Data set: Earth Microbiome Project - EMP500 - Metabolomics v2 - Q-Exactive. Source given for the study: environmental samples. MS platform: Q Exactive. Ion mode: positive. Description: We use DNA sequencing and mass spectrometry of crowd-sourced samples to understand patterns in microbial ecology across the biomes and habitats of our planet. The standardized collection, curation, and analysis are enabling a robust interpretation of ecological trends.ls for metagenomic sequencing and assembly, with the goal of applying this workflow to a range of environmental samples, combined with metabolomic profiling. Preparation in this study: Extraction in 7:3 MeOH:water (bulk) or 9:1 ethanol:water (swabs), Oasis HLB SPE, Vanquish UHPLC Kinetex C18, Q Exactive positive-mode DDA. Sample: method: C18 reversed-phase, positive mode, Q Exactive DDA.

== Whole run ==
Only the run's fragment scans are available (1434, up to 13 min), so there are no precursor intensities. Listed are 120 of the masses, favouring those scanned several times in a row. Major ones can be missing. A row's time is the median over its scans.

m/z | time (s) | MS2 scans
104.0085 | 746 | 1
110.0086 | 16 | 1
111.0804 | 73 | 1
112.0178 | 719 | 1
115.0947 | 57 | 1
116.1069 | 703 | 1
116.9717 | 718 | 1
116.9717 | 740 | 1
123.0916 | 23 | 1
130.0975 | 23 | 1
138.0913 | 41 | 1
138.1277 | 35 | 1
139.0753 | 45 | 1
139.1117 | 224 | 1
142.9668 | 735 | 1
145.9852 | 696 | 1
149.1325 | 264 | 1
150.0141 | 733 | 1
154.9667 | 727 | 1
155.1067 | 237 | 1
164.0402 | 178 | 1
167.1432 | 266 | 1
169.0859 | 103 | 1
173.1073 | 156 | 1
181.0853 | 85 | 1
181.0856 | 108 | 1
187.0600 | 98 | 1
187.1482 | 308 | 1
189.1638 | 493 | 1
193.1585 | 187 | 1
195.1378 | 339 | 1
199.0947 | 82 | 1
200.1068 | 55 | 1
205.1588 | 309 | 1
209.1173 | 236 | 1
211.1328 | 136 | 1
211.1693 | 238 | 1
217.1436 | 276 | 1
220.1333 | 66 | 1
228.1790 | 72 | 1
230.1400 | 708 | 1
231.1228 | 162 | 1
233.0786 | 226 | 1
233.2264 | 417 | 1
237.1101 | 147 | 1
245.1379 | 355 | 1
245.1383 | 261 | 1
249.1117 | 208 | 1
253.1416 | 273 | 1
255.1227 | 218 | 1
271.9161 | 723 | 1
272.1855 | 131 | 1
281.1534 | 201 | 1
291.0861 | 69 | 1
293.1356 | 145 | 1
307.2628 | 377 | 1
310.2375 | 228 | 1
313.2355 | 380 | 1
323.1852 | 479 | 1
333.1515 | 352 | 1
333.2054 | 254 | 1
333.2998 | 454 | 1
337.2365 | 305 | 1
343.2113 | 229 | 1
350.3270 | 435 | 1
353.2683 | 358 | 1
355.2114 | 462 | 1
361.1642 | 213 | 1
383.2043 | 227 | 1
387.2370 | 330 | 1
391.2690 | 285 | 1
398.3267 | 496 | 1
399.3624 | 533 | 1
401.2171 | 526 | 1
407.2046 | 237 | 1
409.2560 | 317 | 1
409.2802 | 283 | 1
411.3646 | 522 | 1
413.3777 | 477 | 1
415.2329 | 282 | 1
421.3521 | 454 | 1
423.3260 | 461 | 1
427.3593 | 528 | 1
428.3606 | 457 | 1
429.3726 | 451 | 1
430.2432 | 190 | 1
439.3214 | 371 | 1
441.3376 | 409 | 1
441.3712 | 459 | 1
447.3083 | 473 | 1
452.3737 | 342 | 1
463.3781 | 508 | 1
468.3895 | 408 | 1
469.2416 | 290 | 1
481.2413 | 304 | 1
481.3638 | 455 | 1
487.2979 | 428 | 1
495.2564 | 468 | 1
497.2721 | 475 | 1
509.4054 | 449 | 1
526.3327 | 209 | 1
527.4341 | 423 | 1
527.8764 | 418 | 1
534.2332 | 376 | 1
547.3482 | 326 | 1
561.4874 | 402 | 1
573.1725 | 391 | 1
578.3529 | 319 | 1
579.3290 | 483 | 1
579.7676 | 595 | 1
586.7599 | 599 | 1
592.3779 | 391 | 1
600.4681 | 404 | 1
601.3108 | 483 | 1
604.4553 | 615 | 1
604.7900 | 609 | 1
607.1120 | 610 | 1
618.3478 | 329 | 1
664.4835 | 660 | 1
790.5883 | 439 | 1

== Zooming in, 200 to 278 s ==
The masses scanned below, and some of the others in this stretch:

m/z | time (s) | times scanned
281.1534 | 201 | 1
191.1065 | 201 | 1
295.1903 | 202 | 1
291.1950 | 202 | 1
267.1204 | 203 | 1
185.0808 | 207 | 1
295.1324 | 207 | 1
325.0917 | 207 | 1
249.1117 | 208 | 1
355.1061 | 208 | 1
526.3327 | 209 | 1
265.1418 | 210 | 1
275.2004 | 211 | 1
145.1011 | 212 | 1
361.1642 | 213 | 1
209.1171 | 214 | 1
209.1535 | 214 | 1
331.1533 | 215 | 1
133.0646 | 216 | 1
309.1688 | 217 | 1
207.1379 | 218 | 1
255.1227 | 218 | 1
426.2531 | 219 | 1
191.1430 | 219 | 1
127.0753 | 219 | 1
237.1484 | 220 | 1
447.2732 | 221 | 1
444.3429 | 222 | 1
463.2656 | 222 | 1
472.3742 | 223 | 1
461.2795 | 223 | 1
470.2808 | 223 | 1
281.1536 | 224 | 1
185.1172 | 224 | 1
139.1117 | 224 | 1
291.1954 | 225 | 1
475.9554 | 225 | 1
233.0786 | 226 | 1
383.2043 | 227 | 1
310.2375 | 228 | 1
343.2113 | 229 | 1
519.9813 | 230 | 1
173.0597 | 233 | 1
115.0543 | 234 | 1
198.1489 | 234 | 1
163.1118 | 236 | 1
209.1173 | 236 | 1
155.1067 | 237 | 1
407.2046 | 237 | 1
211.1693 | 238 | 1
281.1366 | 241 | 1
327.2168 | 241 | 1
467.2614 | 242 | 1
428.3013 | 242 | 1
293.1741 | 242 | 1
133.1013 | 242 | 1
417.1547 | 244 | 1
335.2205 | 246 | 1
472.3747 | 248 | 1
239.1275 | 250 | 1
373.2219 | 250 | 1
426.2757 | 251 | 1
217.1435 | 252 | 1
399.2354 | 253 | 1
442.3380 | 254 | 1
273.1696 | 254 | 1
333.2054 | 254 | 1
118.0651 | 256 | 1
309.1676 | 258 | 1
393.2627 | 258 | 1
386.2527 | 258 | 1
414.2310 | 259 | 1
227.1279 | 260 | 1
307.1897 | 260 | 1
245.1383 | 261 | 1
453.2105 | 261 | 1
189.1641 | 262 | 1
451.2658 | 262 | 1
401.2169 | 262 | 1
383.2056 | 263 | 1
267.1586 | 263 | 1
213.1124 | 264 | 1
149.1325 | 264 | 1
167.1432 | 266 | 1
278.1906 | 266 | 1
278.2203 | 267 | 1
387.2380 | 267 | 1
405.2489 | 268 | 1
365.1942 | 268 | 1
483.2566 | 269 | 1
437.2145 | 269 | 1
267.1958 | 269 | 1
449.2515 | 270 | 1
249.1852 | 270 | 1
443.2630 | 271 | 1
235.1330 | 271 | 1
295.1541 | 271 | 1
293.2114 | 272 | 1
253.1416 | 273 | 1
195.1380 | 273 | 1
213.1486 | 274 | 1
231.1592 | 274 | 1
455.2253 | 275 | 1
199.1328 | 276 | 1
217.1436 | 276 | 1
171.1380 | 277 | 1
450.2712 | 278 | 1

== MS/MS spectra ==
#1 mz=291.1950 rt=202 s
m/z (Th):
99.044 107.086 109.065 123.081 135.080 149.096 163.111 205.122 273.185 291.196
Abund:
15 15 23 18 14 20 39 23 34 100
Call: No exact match. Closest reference: Dihydroartemisinin, CC1CCC2C(C)C(O)OC3OC4(C)CCC1C32OO4 ([M+H-2H2O]+ 249.1485), shifted by +42.0470 (+C3H6). 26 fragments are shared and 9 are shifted. That gives C18H27O3+. The formula is firmer than the structure.
Peak formulas, by exact mass: m/z 291.196 precursor; m/z 273.185 C18H25O2+ (loss of H2O); m/z 163.111 C11H15O+ (loss of C7H12O2); m/z 149.096 C10H13O+ (loss of C8H14O2); m/z 135.080 C9H11O+ (loss of C9H16O2); m/z 123.081 C8H11O+ (loss of C10H16O2); m/z 109.065 C7H9O+ (loss of C11H18O2); m/z 107.086 C8H11+ (loss of C10H16O3)

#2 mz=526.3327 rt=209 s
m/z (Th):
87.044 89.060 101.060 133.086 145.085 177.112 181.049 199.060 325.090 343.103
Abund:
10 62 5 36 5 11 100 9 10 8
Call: Fragments with one fitting formula: 145.085 C7H13O3+, 133.086 C6H13O3+, 101.060 C5H9O2+, 89.060 C4H9O2+, 87.044 C4H7O2+. Formula: undetermined. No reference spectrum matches.

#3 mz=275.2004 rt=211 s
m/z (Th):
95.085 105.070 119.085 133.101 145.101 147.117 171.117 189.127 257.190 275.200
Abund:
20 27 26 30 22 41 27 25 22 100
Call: The ion is C18H27O2+. Likely class: Fatty Acyls.
Peak formulas, by exact mass: m/z 275.200 precursor; m/z 257.190 C18H25O+ (loss of H2O); m/z 189.127 C13H17O+ (loss of C5H10O); m/z 171.117 C13H15+ (loss of C5H12O2); m/z 147.117 C11H15+ (loss of C7H12O2); m/z 145.101 C11H13+ (loss of C7H14O2); m/z 133.101 C10H13+ (loss of C8H14O2); m/z 119.085 C9H11+ (loss of C9H16O2); m/z 105.070 C8H9+ (loss of C10H18O2); m/z 95.085 C7H11+ (loss of C11H16O2)

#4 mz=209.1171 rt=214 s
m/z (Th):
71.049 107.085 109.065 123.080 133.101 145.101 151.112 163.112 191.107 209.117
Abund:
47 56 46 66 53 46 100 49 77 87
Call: The ion is C12H17O3+.
Peak formulas, by exact mass: m/z 209.117 precursor; m/z 191.107 C12H15O2+ (loss of H2O); m/z 163.112 C11H15O+ (loss of CH2O2); m/z 151.112 C10H15O+ (loss of C2H2O2); m/z 145.101 C11H13+ (loss of CH2O2 + H2O); m/z 133.101 C10H13+ (loss of C2H4O3); m/z 123.080 C8H11O+ (loss of C4H6O2); m/z 109.065 C7H9O+ (loss of C5H8O2); m/z 107.085 C8H11+ (loss of C4H6O3); m/z 71.049 C4H7O+ (loss of C8H10O2)

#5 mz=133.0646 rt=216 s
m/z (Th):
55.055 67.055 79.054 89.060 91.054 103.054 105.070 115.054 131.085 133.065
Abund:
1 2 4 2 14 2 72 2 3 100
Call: The ion is C9H9O+.
Peak formulas, by exact mass: m/z 133.065 precursor; m/z 105.070 C8H9+ (loss of CO); m/z 91.054 C7H7+ (loss of C2H2O); m/z 79.054 C6H7+ (loss of C3H2O)

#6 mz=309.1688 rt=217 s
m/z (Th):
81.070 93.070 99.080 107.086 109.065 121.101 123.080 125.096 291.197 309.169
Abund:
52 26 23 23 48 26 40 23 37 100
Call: The ion is C17H25O5+. This ion alone may not settle the call.
Peak formulas, by exact mass: m/z 309.169 precursor; m/z 125.096 C8H13O+ (loss of C9H12O4); m/z 123.080 C8H11O+ (loss of C9H14O4); m/z 109.065 C7H9O+; m/z 107.086 C8H11+; m/z 99.080 C6H11O+; m/z 93.070 C7H9+; m/z 81.070 C6H9+

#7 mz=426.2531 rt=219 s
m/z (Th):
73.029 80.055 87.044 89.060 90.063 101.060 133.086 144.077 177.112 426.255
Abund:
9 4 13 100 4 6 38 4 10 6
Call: Fragments with one fitting formula: 133.086 C6H13O3+, 101.060 C5H9O2+, 89.060 C4H9O2+, 87.044 C4H7O2+, 73.029 C3H5O2+. Formula: undetermined. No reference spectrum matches.

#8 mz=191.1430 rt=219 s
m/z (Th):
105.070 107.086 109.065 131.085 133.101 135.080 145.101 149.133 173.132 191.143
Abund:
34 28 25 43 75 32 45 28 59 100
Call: The ion is C13H19O+.
Peak formulas, by exact mass: m/z 191.143 precursor; m/z 173.132 C13H17+ (loss of H2O); m/z 149.133 C11H17+ (loss of C2H2O); m/z 145.101 C11H13+ (loss of C2H6O); m/z 135.080 C9H11O+ (loss of C4H8); m/z 133.101 C10H13+ (loss of C3H6O); m/z 131.085 C10H11+ (loss of C3H8O); m/z 109.065 C7H9O+ (loss of C6H10); m/z 107.086 C8H11+ (loss of C5H8O); m/z 105.070 C8H9+ (loss of C5H10O)

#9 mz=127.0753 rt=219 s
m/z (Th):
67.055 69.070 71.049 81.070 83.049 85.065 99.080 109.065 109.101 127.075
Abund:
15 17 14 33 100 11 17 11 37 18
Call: The ion is C7H11O2+.
Ranked candidates for C7H10O2 [M+H]+: 5-methyl-3-oxohex-4-enal, CC(C)=CC(=O)CC=O, p=0.12; ethenyl 3-methylbut-2-enoate, C=COC(=O)C=C(C)C, p=0.08; something else, p=0.80
Peak formulas, by exact mass: m/z 127.075 precursor; m/z 109.065 C7H9O+ (loss of H2O); m/z 99.080 C6H11O+ (loss of CO); m/z 85.065 C5H9O+ (loss of C2H2O); m/z 83.049 C5H7O+ (loss of C2H4O); m/z 81.070 C6H9+ (loss of CH2O2); m/z 71.049 C4H7O+ (loss of C3H4O); m/z 69.070 C5H9+ (loss of C2H2O2); m/z 67.055 C5H7+ (loss of C2H4O2)

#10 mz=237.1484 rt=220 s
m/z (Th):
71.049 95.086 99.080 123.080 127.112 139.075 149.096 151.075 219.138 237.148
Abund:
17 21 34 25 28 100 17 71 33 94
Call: The ion is C14H21O3+.
Peak formulas, by exact mass: m/z 237.148 precursor; m/z 219.138 C14H19O2+ (loss of H2O); m/z 151.075 C9H11O2+ (loss of C5H10O); m/z 149.096 C10H13O+ (loss of C4H8O2); m/z 139.075 C8H11O2+ (loss of C6H10O); m/z 127.112 C8H15O+ (loss of C6H6O2); m/z 123.080 C8H11O+ (loss of C6H10O2); m/z 99.080 C6H11O+ (loss of C8H10O2); m/z 95.086 C7H11+ (loss of C7H10O3); m/z 71.049 C4H7O+ (loss of C10H14O2)

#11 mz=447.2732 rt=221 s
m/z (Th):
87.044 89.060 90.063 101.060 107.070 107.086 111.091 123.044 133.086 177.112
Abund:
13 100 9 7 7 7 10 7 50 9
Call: Fragments with one fitting formula: 133.086 C6H13O3+, 123.044 C7H7O2+, 107.086 C8H11+, 107.070 C4H11O3+, 101.060 C5H9O2+, 89.060 C4H9O2+, 87.044 C4H7O2+. Ranked ion formulas (unconfirmed): C26H39O6+, score 0.22. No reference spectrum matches.

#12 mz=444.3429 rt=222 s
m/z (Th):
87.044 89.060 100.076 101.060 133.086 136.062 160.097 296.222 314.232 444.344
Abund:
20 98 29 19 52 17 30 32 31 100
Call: Ranked ion formulas (unconfirmed): C23H46N3O5+, score 0.52. If right, neutral C23H45N3O5, [M+H]+. Under C23H46N3O5+: assigned product ions: 314.232 C17H32NO4+, 296.222 C17H30NO3+, 160.097 C7H14NO3+, 101.060 C5H9O2+, 100.076 C5H10NO+, 87.044 C4H7O2+. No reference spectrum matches.

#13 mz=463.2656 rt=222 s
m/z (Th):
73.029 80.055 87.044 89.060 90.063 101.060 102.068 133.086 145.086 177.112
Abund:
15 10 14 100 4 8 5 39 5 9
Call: Best ion formula, uncertain: C24H40NaO7+. This ion alone may not settle the call.
Peak formulas, by exact mass: m/z 145.086 C7H13O3+; m/z 101.060 C5H9O2+; m/z 87.044 C4H7O2+; m/z 73.029 C3H5O2+

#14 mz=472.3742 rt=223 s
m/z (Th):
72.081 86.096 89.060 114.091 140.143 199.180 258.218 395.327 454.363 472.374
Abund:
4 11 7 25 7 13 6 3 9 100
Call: Ion C25H50N3O5+, likely [M+H]+ of C25H49N3O5; structure open.
Peak formulas, by exact mass: m/z 472.374 precursor; m/z 454.363 C25H48N3O4+ (loss of H2O); m/z 395.327 C23H43N2O3+ (loss of C2H7NO2); m/z 258.218 C13H28N3O2+; m/z 199.180 C11H23N2O+; m/z 140.143 C9H18N+; m/z 114.091 C6H12NO+; m/z 86.096 C5H12N+; m/z 72.081 C4H10N+

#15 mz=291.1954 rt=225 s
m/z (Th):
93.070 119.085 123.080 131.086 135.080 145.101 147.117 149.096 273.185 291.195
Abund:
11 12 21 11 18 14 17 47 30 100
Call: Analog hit: FA 18:4;O | [M+H]+ | delta -2.0157 | -H2. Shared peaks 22, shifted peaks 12. Likely C18H26O3, observed as [M+H]+. The formula is firmer than the structure.
Peak formulas, by exact mass: m/z 291.195 precursor; m/z 273.185 C18H25O2+ (loss of H2O); m/z 149.096 C10H13O+ (loss of C8H14O2); m/z 147.117 C11H15+ (loss of C7H12O3); m/z 145.101 C11H13+ (loss of C7H14O3); m/z 135.080 C9H11O+ (loss of C9H16O2); m/z 131.086 C10H11+ (loss of C8H16O3); m/z 123.080 C8H11O+ (loss of C10H16O2); m/z 119.085 C9H11+ (loss of C9H16O3); m/z 93.070 C7H9+ (loss of C11H18O3)

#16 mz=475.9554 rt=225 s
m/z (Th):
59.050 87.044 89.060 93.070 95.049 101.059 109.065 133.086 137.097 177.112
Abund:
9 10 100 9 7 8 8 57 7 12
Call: Fragments with one fitting formula: 133.086 C6H13O3+, 109.065 C7H9O+, 101.059 C5H9O2+, 95.049 C6H7O+, 93.070 C7H9+, 89.060 C4H9O2+, 87.044 C4H7O2+, 59.050 C3H7O+. Formula: undetermined. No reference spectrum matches.

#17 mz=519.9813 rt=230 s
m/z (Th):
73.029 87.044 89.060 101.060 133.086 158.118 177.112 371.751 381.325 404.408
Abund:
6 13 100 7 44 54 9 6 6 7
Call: Fragments with one fitting formula: 158.118 C8H16NO2+, 133.086 C6H13O3+, 101.060 C5H9O2+, 89.060 C4H9O2+, 87.044 C4H7O2+, 73.029 C3H5O2+. Formula: undetermined. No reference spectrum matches.

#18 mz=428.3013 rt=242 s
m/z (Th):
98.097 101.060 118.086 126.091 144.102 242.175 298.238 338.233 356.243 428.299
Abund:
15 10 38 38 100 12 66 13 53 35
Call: Best formula C23H41NO6 as [M+H]+; not identified further.
Peak formulas, by exact mass: m/z 428.299 precursor; m/z 356.243 C19H34NO5+ (loss of C4H8O); m/z 338.233 C19H32NO4+ (loss of C4H10O2); m/z 298.238 C17H32NO3+ (loss of C6H10O3); m/z 242.175 C13H24NO3+ (loss of C10H18O3); m/z 144.102 C7H14NO2+; m/z 126.091 C7H12NO+; m/z 118.086 C5H12NO2+; m/z 101.060 C5H9O2+; m/z 98.097 C6H12N+

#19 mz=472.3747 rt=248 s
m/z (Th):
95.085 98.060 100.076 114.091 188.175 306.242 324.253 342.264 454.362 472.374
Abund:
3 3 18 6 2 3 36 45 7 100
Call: The ion is C25H50N3O5+. Likely class: Fatty Acyls.
Peak formulas, by exact mass: m/z 472.374 precursor; m/z 454.362 C25H48N3O4+ (loss of H2O); m/z 342.264 C19H36NO4+ (loss of C6H14N2O); m/z 324.253 C19H34NO3+ (loss of C6H16N2O2); m/z 188.175 C9H22N3O+; m/z 114.091 C6H12NO+; m/z 100.076 C5H10NO+; m/z 98.060 C5H8NO+; m/z 95.085 C7H11+

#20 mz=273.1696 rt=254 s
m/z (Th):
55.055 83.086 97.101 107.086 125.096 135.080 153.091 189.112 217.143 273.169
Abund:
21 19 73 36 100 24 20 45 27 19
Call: Ion C14H25O5+, likely [M+H]+ of C14H24O5; structure open.
Peak formulas, by exact mass: m/z 273.169 precursor; m/z 217.143 C11H21O4+ (loss of C3H4O); m/z 189.112 C9H17O4+ (loss of C5H8O); m/z 153.091 C9H13O2+ (loss of C5H12O3); m/z 135.080 C9H11O+; m/z 125.096 C8H13O+ (loss of C6H12O4); m/z 107.086 C8H11+ (loss of C6H14O5); m/z 97.101 C7H13+ (loss of C7H12O5); m/z 83.086 C6H11+ (loss of C8H14O5); m/z 55.055 C4H7+

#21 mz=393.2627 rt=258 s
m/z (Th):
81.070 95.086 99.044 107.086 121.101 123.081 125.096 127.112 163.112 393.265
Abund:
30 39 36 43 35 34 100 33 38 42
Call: Best ion formula, uncertain: C23H37O5+.
Peak formulas, by exact mass: m/z 393.265 precursor; m/z 163.112 C11H15O+; m/z 127.112 C8H15O+; m/z 125.096 C8H13O+; m/z 123.081 C8H11O+; m/z 107.086 C8H11+; m/z 99.044 C5H7O2+; m/z 95.086 C7H11+; m/z 81.070 C6H9+

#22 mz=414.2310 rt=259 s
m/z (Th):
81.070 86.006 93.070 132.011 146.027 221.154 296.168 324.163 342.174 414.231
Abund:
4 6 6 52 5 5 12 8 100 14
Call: Ion C21H36NO5S+, likely [M+H]+ of C21H35NO5S; structure open.
Peak formulas, by exact mass: m/z 414.231 precursor; m/z 342.174 C17H28NO4S+ (loss of C4H8O); m/z 324.163 C17H26NO3S+ (loss of C4H10O2); m/z 296.168 C16H26NO2S+ (loss of C5H10O3); m/z 221.154 C14H21O2+ (loss of C7H15NO3S); m/z 146.027 C5H8NO2S+; m/z 132.011 C4H6NO2S+; m/z 93.070 C7H9+; m/z 86.006 C3H4NS+; m/z 81.070 C6H9+

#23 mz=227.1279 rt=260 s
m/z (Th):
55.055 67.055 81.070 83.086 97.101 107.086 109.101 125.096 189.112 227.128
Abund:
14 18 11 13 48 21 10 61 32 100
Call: The ion is C12H19O4+.
Peak formulas, by exact mass: m/z 227.128 precursor; m/z 189.112 C9H17O4+ (loss of C3H2); m/z 125.096 C8H13O+ (loss of C4H6O3); m/z 109.101 C8H13+ (loss of C4H6O4); m/z 107.086 C8H11+ (loss of C4H8O4); m/z 97.101 C7H13+ (loss of C5H6O4); m/z 83.086 C6H11+ (loss of C6H8O4); m/z 81.070 C6H9+ (loss of C6H10O4); m/z 67.055 C5H7+ (loss of C7H12O4); m/z 55.055 C4H7+ (loss of C8H12O4)

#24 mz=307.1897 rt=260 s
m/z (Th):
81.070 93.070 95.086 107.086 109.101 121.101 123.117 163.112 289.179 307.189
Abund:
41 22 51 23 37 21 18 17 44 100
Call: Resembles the [M+H-2H2O]+ spectrum of FA 18:2;O3 (m/z 293.2111); the precursor differs by +O -H2. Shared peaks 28, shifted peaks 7. Ion formula C18H27O4+. Likely change: CH2 oxidized to a carbonyl. The link is tentative.
Peak formulas, by exact mass: m/z 307.189 precursor; m/z 289.179 C18H25O3+ (loss of H2O); m/z 163.112 C11H15O+ (loss of C7H12O3); m/z 123.117 C9H15+ (loss of C9H12O4); m/z 109.101 C8H13+ (loss of C10H14O4); m/z 107.086 C8H11+; m/z 95.086 C7H11+; m/z 93.070 C7H9+; m/z 81.070 C6H9+

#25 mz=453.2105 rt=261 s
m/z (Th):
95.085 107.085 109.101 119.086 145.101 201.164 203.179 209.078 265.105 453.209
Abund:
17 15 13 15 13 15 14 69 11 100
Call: Ion C21H34NaO9+, likely [M+Na]+ of C21H34O9; structure open.
Peak formulas, by exact mass: m/z 453.209 precursor; m/z 265.105 C12H18NaO5+ (loss of C9H16O4); m/z 209.078 C9H14NaO4+; m/z 203.179 C15H23+; m/z 201.164 C15H21+; m/z 145.101 C11H13+; m/z 119.086 C9H11+; m/z 109.101 C8H13+; m/z 107.085 C8H11+; m/z 95.085 C7H11+

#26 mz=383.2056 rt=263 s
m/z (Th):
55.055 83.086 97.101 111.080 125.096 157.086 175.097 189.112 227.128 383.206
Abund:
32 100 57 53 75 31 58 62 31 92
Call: Best ion formula, uncertain: C20H31O7+. This scan alone may not settle the call.
Peak formulas, by exact mass: m/z 383.206 precursor; m/z 227.128 C12H19O4+ (loss of C8H12O3); m/z 189.112 C9H17O4+ (loss of C11H14O3); m/z 175.097 C8H15O4+; m/z 157.086 C8H13O3+; m/z 125.096 C8H13O+; m/z 111.080 C7H11O+; m/z 97.101 C7H13+; m/z 83.086 C6H11+; m/z 55.055 C4H7+

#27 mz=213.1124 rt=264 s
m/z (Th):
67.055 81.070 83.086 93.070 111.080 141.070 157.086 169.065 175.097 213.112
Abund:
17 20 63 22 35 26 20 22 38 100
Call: Ion C11H17O4+, likely [M+H]+ of C11H16O4; structure open.
Ranked candidates: 8-oxo-8-prop-2-ynoxyoctanoic acid, C#CCOC(=O)CCCCCCC(=O)O as [M+H]+, p=0.22; 8-(oxiran-2-ylmethoxy)-8-oxooctanoic acid, O=C(O)CCCCCCC(=O)OCC1CO1 as [M+H-H2O]+, p=0.07; something else, p=0.71
Peak formulas, by exact mass: m/z 213.112 precursor; m/z 175.097 C8H15O4+ (loss of C3H2); m/z 157.086 C8H13O3+ (loss of C3H4O); m/z 141.070 C11H9+; m/z 111.080 C7H11O+ (loss of C4H6O3); m/z 93.070 C7H9+ (loss of C4H8O4); m/z 83.086 C6H11+ (loss of C5H6O4); m/z 81.070 C6H9+ (loss of C5H8O4); m/z 67.055 C5H7+ (loss of C6H10O4)

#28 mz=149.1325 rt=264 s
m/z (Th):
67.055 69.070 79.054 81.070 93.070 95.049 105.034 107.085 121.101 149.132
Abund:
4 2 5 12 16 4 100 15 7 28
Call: The ion is C11H17+.

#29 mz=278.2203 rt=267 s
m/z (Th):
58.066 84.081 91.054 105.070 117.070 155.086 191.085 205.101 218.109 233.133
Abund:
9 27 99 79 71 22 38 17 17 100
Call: Fragments with one fitting formula: 84.081 C5H10N+, 58.066 C3H8N+. Formula: undetermined. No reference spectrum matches.

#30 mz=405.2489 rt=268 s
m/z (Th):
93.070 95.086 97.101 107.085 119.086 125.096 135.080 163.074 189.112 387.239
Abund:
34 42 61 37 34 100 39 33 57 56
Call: Best ion formula, uncertain: C20H37O8+.
Peak formulas, by exact mass: m/z 387.239 C20H35O7+ (loss of H2O); m/z 189.112 C9H17O4+; m/z 135.080 C9H11O+; m/z 125.096 C8H13O+; m/z 119.086 C9H11+; m/z 107.085 C8H11+; m/z 97.101 C7H13+; m/z 95.086 C7H11+; m/z 93.070 C7H9+

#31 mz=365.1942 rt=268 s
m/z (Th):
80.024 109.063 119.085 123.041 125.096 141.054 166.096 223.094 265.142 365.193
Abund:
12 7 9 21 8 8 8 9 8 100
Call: Best ion formula, uncertain: C18H30NaO6+. This scan alone may not settle the call.
Peak formulas, by exact mass: m/z 365.193 precursor; m/z 223.094 C10H16NaO4+ (loss of C8H14O2); m/z 141.054 C7H9O3+; m/z 125.096 C8H13O+; m/z 123.041 C5H8NaO2+; m/z 119.085 C9H11+; m/z 109.063 C5H10NaO+

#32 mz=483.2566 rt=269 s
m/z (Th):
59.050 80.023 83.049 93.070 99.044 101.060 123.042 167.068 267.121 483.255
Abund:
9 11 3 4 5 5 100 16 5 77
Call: Best ion formula, uncertain: C23H40NaO9+. This ion alone may not settle the call.
Peak formulas, by exact mass: m/z 483.255 precursor; m/z 267.121 C12H20NaO5+; m/z 167.068 C7H12NaO3+; m/z 123.042 C5H8NaO2+; m/z 101.060 C5H9O2+; m/z 99.044 C5H7O2+; m/z 59.050 C3H7O+

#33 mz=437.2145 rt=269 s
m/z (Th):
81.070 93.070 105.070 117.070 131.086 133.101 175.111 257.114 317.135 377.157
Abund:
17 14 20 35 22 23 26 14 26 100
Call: Fragments with one fitting formula: 133.101 C10H13+, 131.086 C10H11+, 117.070 C9H9+, 105.070 C8H9+, 93.070 C7H9+, 81.070 C6H9+. Ranked ion formulas (unconfirmed): C21H34NaO8+, score 0.37. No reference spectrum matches.

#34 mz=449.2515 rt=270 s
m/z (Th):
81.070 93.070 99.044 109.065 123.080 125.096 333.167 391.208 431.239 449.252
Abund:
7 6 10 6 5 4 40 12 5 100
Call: Ion C23H38NaO7+, likely [M+Na]+ of C23H38O7; structure open. This scan alone may not settle the call.
Peak formulas, by exact mass: m/z 449.252 precursor; m/z 391.208 C20H32NaO6+ (loss of C3H6O); m/z 333.167 C17H26NaO5+ (loss of C6H12O2); m/z 125.096 C8H13O+; m/z 123.080 C8H11O+; m/z 109.065 C7H9O+; m/z 99.044 C5H7O2+; m/z 93.070 C7H9+; m/z 81.070 C6H9+

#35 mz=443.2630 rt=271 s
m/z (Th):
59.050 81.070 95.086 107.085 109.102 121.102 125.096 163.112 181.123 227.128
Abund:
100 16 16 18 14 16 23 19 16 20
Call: Fragments with one fitting formula: 163.112 C11H15O+, 125.096 C8H13O+, 109.102 C8H13+, 107.085 C8H11+, 95.086 C7H11+, 81.070 C6H9+, 59.050 C3H7O+. Ranked ion formulas (unconfirmed): C23H39O8+, score 0.32. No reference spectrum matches. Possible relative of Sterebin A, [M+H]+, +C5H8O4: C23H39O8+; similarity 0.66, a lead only.

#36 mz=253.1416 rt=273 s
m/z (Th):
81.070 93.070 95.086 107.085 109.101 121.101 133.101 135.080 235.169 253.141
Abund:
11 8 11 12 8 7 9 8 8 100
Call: Best ion formula, uncertain: C12H22NaO4+. This scan alone may not settle the call.
Ranked candidates for C12H22O4 [M+Na]+: Dodecanedioic acid, O=C(O)CCCCCCCCCCC(=O)O, p=0.16; something else, p=0.84
Peak formulas, by exact mass: m/z 253.141 precursor; m/z 135.080 C9H11O+; m/z 133.101 C10H13+; m/z 109.101 C8H13+ (loss of C4H9NaO4); m/z 107.085 C8H11+; m/z 95.086 C7H11+ (loss of C5H11NaO4); m/z 93.070 C7H9+; m/z 81.070 C6H9+ (loss of C6H13NaO4)

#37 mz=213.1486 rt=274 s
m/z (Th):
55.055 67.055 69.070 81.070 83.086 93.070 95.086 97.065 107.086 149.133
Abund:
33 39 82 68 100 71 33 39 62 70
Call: Putatively Dodecanedioic acid (C12H22O4, [M+H-H2O]+): O=C(O)CCCCCCCCCCC(=O)O The spectrum does not place double bonds or branches. (Lipids and lipid-like molecules / Fatty Acyls).
Peak formulas, by exact mass: m/z 149.133 C11H17+ (loss of CH2O2 + H2O); m/z 107.086 C8H11+ (loss of C4H10O3); m/z 97.065 C6H9O+ (loss of C6H12O2); m/z 95.086 C7H11+ (loss of C5H10O3); m/z 93.070 C7H9+ (loss of C5H12O3); m/z 83.086 C6H11+ (loss of C6H10O3); m/z 81.070 C6H9+ (loss of C6H12O3); m/z 69.070 C5H9+ (loss of C7H12O3); m/z 67.055 C5H7+ (loss of C7H14O3); m/z 55.055 C4H7+ (loss of C8H14O3)

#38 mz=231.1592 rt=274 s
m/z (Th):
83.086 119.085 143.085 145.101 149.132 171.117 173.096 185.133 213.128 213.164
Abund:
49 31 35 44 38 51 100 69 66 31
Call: Ion C12H23O4+, likely [M+H]+ of C12H22O4; structure open. This scan alone may not settle the call.
Peak formulas, by exact mass: m/z 149.132 C11H17+; m/z 145.101 C11H13+; m/z 143.085 C11H11+; m/z 119.085 C9H11+; m/z 83.086 C6H11+ (loss of C6H12O4)

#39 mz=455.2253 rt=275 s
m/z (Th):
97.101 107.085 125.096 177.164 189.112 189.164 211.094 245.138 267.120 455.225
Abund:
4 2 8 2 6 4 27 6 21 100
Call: Best ion formula, uncertain: C21H36NaO9+.
Peak formulas, by exact mass: m/z 455.225 precursor; m/z 267.120 C12H20NaO5+ (loss of C9H16O4); m/z 245.138 C12H21O5+; m/z 211.094 C9H16NaO4+; m/z 189.164 C14H21+; m/z 189.112 C9H17O4+; m/z 177.164 C13H21+; m/z 125.096 C8H13O+; m/z 107.085 C8H11+; m/z 97.101 C7H13+

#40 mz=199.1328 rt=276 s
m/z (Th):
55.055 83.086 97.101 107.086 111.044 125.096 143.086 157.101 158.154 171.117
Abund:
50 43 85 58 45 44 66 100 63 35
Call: The ion is C11H19O3+.
Peak formulas, by exact mass: m/z 125.096 C8H13O+ (loss of C3H6O2); m/z 111.044 C6H7O2+ (loss of C5H12O); m/z 107.086 C8H11+ (loss of C3H8O3); m/z 97.101 C7H13+ (loss of C4H6O3); m/z 83.086 C6H11+ (loss of C5H8O3); m/z 55.055 C4H7+ (loss of C7H12O3)

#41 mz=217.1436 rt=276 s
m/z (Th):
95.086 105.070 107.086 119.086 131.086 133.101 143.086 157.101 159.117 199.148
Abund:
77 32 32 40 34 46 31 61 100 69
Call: Ion C11H21O4+, likely [M+H]+ of C11H20O4; structure open.
Peak formulas, by exact mass: m/z 133.101 C10H13+; m/z 131.086 C10H11+; m/z 119.086 C9H11+; m/z 107.086 C8H11+; m/z 105.070 C8H9+; m/z 95.086 C7H11+ (loss of C4H10O4)

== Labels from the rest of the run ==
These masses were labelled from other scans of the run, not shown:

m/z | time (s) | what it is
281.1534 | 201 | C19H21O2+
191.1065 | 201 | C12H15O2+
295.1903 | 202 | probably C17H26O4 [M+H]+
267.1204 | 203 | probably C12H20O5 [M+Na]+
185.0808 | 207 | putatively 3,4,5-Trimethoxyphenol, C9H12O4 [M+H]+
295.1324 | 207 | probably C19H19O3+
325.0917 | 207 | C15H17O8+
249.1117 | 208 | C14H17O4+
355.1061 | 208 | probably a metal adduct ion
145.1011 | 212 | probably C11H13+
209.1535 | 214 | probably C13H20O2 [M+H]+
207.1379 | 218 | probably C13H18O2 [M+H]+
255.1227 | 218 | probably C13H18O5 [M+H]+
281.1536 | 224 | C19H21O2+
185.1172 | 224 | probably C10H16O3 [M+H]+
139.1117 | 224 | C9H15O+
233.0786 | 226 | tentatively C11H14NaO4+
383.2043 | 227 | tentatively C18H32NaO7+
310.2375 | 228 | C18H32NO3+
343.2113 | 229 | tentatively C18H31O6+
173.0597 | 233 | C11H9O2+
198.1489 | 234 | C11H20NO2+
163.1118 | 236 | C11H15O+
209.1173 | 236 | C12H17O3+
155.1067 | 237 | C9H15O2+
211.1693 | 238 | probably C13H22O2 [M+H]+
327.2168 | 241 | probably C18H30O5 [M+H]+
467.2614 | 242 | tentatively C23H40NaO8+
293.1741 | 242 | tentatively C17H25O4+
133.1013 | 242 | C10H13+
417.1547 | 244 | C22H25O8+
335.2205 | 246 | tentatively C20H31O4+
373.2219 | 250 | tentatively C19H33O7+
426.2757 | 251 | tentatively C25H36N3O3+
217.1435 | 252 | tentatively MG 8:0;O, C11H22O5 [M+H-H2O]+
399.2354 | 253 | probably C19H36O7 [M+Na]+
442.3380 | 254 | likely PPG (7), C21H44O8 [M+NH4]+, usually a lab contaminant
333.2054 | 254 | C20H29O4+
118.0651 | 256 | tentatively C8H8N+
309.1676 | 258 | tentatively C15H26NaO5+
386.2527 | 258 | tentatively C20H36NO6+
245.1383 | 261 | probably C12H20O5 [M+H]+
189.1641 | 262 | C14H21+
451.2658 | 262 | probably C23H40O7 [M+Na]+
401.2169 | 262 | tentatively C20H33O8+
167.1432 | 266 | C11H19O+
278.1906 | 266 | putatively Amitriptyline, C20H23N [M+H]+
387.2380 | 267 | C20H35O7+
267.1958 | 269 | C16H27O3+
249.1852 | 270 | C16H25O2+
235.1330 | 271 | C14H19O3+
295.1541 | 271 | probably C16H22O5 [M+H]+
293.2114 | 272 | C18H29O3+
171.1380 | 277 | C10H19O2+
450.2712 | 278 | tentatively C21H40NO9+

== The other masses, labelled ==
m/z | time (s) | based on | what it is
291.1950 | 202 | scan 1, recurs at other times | C18H27O3+ (perhaps background, or a peak's tail)
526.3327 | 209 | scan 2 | unlabelled
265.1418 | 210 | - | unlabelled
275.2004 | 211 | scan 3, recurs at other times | C18H27O2+ (perhaps background, or a peak's tail)
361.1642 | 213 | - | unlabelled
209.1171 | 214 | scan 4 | C12H17O3+
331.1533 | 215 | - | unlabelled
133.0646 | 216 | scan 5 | C9H9O+
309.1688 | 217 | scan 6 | probably C17H25O5+
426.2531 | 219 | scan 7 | unlabelled
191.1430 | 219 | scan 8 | C13H19O+
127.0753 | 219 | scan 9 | C7H11O2+
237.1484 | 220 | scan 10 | C14H21O3+
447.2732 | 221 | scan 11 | unlabelled
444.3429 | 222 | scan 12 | unlabelled
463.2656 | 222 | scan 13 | tentatively C24H40NaO7+
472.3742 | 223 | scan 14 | probably C25H49N3O5 [M+H]+
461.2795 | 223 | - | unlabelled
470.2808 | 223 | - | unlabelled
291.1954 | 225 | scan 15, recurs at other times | probably C18H26O3 [M+H]+ (perhaps background, or a peak's tail)
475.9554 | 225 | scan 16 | unlabelled
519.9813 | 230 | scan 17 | unlabelled
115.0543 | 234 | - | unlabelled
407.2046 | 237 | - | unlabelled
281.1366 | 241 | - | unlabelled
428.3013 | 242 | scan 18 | probably C23H41NO6 [M+H]+
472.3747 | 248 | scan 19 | C25H50N3O5+
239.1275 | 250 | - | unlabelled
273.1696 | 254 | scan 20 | probably C14H24O5 [M+H]+
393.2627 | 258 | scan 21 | tentatively C23H37O5+
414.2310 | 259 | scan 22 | probably C21H35NO5S [M+H]+
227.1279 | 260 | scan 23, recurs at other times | C12H19O4+ (perhaps background, or a peak's tail)
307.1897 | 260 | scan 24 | C18H27O4+
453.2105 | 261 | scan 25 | probably C21H34O9 [M+Na]+
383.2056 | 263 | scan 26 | tentatively C20H31O7+
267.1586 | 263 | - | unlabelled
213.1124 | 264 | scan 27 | probably C11H16O4 [M+H]+
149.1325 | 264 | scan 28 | probably C11H17+
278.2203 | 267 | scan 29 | unlabelled
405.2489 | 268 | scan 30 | tentatively C20H37O8+
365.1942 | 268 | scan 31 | tentatively C18H30NaO6+
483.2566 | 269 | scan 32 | tentatively C23H40NaO9+
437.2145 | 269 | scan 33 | unlabelled
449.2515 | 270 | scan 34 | probably C23H38O7 [M+Na]+
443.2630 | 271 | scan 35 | unlabelled
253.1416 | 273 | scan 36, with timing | probably [M+Na]+ of the molecule that gives 213.1486 (putatively Dodecanedioic acid or an isomer)
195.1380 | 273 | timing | probably [M+H-2H2O]+ of the molecule that gives 213.1486 (putatively Dodecanedioic acid or an isomer)
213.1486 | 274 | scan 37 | putatively Dodecanedioic acid or an isomer, C12H22O4 [M+H-H2O]+
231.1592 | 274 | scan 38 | probably C12H22O4 [M+H]+
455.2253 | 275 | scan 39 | tentatively C21H36NaO9+
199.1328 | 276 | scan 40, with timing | probably [M+H-H2O]+ of the molecule that gives 217.1436 (C11H20O4)
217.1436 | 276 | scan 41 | probably C11H20O4 [M+H]+

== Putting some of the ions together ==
- At 274 s, 3 masses probably come from one molecule, putatively Dodecanedioic acid or an isomer (C12H22O4): 213.1486 [M+H-H2O]+, 253.1416 [M+Na]+ and 195.1380 [M+H-2H2O]+.
- At 276 s, 2 masses probably come from one molecule, C11H20O4: 217.1436 [M+H]+ and 199.1328 [M+H-H2O]+.